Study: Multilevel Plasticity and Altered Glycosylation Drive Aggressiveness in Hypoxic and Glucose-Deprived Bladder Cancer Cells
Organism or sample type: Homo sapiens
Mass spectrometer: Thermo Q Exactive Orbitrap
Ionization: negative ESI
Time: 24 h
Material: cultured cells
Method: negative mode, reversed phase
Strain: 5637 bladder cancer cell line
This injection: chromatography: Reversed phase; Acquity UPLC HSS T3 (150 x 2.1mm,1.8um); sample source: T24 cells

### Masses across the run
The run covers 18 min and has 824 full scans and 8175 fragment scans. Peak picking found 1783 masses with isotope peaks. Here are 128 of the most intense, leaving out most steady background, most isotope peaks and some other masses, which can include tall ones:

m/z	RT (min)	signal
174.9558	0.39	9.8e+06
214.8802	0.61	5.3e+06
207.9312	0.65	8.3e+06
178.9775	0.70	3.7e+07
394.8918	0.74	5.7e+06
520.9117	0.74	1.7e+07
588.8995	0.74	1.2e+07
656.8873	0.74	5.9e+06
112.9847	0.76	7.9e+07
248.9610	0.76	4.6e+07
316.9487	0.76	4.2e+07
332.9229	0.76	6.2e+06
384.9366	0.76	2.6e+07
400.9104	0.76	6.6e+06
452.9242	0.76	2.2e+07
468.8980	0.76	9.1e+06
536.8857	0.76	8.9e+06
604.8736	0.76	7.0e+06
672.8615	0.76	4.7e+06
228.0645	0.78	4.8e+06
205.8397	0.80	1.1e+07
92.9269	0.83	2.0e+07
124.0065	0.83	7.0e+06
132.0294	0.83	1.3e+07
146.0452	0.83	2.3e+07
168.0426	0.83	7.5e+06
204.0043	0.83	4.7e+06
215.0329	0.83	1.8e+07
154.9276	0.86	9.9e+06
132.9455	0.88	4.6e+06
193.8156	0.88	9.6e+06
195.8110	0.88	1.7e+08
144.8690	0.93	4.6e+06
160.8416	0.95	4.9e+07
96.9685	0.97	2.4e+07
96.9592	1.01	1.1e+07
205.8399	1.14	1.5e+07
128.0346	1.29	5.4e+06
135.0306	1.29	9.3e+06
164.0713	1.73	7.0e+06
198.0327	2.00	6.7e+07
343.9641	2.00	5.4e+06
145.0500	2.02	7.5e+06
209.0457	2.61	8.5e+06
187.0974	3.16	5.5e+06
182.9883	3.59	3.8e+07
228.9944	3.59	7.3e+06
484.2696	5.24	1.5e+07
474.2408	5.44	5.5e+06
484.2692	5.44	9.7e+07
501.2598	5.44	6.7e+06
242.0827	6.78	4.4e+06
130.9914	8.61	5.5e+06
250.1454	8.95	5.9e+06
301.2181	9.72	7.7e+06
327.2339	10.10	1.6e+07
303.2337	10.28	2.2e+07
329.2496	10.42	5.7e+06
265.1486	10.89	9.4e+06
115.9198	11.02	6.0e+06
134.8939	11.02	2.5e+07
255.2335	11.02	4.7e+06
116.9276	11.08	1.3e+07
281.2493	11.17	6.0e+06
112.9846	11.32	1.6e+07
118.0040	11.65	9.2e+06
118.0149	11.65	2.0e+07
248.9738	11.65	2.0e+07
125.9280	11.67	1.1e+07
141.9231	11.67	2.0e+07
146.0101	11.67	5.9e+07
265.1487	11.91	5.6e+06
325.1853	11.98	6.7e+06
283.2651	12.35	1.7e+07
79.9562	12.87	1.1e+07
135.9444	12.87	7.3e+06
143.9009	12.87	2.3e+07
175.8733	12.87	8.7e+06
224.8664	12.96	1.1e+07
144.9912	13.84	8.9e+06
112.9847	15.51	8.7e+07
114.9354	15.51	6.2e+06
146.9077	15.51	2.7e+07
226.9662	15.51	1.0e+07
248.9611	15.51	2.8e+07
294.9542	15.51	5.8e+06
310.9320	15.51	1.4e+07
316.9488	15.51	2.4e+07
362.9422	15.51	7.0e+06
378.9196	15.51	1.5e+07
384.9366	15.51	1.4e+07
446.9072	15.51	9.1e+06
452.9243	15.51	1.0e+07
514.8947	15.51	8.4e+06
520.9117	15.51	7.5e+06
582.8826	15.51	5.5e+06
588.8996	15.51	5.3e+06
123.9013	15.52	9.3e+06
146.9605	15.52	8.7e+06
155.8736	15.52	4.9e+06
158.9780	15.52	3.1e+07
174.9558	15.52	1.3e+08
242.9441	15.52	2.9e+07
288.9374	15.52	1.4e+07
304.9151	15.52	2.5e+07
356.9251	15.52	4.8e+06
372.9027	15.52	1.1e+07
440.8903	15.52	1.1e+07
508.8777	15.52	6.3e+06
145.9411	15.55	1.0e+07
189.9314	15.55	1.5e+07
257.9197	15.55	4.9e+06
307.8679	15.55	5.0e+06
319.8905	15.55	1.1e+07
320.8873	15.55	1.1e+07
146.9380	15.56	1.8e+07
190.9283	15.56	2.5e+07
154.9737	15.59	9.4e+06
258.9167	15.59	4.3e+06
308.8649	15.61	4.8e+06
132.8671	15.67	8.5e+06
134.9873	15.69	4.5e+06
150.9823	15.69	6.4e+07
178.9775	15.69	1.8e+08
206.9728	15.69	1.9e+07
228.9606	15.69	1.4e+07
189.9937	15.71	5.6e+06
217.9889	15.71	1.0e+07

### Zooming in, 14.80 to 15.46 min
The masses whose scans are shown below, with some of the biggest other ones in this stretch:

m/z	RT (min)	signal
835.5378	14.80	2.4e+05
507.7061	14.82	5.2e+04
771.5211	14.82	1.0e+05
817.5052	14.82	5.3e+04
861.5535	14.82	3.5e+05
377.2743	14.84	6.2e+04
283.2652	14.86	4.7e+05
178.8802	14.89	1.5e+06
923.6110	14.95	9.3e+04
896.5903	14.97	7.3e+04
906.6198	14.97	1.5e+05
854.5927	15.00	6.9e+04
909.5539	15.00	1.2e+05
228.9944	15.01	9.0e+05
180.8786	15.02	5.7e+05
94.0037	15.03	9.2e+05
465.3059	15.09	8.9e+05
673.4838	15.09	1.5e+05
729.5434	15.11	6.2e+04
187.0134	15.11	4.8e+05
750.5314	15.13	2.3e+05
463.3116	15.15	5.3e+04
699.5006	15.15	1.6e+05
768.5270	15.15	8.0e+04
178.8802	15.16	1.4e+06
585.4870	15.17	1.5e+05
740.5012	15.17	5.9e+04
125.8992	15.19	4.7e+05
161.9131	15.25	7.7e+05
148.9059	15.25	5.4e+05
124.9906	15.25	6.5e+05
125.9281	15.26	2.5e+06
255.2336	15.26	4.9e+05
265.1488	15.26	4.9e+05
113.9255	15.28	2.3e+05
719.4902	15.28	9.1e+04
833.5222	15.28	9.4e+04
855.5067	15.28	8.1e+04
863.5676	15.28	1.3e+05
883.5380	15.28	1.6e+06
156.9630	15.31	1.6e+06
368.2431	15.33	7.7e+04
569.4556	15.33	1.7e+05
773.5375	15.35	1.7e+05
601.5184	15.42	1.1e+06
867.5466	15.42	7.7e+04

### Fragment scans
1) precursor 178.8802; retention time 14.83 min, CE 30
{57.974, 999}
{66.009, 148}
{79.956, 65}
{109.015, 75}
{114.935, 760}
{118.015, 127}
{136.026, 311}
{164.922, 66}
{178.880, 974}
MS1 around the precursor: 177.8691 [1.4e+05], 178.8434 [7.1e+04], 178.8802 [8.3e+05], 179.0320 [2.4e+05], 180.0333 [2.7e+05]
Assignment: Reads as inorganic or metal-containing ion.

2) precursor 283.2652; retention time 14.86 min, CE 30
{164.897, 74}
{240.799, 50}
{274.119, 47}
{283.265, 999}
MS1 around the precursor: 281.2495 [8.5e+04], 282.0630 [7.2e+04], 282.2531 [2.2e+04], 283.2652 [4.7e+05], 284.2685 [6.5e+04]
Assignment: Best ion formula, uncertain: C18H35O2-. A better scan would help confirm this.

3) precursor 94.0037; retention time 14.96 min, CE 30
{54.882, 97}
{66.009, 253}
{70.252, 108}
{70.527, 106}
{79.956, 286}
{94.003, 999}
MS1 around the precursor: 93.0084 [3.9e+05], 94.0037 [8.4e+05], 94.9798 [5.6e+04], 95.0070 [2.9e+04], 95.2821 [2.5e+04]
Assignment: Reads as inorganic or metal-containing ion. A better scan would help confirm this.

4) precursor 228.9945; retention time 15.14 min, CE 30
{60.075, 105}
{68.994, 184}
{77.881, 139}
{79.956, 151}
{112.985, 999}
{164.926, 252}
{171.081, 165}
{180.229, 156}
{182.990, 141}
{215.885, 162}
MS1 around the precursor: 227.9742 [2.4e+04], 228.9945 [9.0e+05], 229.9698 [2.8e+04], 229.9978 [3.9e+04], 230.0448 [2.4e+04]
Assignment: Best ion formula, uncertain: C4H3F6O4-.

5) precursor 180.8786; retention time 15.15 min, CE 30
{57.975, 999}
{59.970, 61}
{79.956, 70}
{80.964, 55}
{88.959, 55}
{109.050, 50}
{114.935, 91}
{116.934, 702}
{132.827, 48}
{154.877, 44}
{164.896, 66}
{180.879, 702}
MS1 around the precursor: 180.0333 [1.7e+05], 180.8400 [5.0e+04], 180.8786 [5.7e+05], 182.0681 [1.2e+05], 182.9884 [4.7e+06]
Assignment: Reads as inorganic or metal-containing ion.

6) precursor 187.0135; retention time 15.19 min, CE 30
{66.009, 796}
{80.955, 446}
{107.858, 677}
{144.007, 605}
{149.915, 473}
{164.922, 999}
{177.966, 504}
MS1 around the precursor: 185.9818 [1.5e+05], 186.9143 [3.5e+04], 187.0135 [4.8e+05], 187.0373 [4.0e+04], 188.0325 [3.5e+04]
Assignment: Reads as inorganic or metal-containing ion.

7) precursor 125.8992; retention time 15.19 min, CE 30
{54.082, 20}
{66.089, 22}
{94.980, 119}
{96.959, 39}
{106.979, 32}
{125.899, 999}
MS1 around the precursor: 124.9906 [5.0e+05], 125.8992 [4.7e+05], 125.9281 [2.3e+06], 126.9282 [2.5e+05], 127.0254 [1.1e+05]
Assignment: Reads as inorganic or metal-containing ion. The spectrum may be mixed.

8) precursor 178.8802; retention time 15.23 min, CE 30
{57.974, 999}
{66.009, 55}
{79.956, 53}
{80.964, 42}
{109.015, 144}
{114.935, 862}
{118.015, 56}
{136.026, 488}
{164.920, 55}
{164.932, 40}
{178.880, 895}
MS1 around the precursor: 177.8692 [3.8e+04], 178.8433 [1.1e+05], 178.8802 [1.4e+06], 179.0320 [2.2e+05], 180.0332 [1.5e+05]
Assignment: Reads as inorganic or metal-containing ion.

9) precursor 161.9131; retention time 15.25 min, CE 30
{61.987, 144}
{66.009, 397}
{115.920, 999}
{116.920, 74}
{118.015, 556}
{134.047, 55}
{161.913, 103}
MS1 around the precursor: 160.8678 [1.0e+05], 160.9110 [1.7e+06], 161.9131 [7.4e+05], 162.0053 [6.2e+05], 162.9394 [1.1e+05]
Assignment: Reads as inorganic or metal-containing ion.

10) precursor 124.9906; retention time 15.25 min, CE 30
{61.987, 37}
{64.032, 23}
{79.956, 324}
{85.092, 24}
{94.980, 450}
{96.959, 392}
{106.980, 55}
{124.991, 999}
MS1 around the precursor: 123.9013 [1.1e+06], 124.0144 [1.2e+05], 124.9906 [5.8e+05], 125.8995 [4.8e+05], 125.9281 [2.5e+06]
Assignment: Reads as inorganic or metal-containing ion.

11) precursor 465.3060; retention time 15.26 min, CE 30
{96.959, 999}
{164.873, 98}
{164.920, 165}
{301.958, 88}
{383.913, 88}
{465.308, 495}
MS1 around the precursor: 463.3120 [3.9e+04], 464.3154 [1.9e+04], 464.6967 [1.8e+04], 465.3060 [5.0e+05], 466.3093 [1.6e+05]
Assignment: The ion is C27H45O4S-. A better scan would help confirm this.

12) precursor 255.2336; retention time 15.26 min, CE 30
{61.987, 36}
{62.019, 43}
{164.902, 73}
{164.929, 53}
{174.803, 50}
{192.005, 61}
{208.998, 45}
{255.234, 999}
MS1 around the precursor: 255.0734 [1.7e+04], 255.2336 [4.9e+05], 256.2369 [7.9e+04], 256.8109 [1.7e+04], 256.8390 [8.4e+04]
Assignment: The ion is C16H31O2-. Possibly formed in the source.

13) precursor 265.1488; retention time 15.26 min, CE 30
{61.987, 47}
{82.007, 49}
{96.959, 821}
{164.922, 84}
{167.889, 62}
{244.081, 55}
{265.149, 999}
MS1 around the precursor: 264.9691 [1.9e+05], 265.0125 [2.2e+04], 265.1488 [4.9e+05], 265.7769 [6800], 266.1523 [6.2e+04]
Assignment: The ion is C12H25O4S-. A better scan would help confirm this.

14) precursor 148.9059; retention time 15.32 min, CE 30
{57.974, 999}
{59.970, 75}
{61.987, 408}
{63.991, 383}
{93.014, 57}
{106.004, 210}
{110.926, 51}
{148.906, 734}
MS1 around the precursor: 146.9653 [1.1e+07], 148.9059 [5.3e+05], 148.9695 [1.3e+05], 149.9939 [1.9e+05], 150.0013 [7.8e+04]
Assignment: Reads as inorganic or metal-containing ion.

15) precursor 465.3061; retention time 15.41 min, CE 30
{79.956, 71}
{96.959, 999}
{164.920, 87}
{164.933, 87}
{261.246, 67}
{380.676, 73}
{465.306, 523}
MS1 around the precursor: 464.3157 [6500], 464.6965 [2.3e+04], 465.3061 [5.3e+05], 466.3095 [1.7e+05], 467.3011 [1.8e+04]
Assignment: The ion is C27H45O4S-. A better scan would help confirm this.

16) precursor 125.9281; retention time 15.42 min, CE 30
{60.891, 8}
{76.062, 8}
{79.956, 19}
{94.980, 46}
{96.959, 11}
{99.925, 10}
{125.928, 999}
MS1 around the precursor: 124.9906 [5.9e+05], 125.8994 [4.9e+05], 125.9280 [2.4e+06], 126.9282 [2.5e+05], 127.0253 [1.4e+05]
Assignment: Reads as inorganic or metal-containing ion. A better scan would help confirm this.

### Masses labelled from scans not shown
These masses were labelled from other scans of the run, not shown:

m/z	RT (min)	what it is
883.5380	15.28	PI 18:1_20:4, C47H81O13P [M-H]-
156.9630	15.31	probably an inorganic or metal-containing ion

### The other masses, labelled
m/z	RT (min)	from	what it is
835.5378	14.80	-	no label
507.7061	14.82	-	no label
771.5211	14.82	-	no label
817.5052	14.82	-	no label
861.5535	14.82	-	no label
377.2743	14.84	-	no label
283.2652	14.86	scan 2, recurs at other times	tentatively C18H35O2- (perhaps background, or a peak's tail)
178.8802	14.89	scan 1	probably an inorganic or metal-containing ion
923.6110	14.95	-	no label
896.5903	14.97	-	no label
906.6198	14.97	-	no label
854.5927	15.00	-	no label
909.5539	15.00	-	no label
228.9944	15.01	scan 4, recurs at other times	tentatively C4H3F6O4- (perhaps background, or a peak's tail)
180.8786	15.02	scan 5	probably an inorganic or metal-containing ion
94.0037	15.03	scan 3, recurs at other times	probably an inorganic or metal-containing ion (perhaps background, or a peak's tail)
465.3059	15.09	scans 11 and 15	probably C27H45O4S-
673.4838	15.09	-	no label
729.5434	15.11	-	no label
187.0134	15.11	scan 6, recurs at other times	probably an inorganic or metal-containing ion (perhaps background, or a peak's tail)
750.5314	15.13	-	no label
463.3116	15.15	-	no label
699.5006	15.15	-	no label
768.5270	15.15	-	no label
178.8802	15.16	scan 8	probably an inorganic or metal-containing ion
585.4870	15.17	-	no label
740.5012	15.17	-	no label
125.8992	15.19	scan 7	probably an inorganic or metal-containing ion
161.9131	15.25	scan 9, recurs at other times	probably an inorganic or metal-containing ion (perhaps background, or a peak's tail)
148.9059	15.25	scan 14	probably an inorganic or metal-containing ion
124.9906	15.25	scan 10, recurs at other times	probably an inorganic or metal-containing ion (perhaps background, or a peak's tail)
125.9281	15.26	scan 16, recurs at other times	probably an inorganic or metal-containing ion (perhaps background, or a peak's tail)
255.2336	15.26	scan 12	probably C16H31O2-
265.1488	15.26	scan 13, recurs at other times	probably C12H25O4S- (perhaps background, or a peak's tail)
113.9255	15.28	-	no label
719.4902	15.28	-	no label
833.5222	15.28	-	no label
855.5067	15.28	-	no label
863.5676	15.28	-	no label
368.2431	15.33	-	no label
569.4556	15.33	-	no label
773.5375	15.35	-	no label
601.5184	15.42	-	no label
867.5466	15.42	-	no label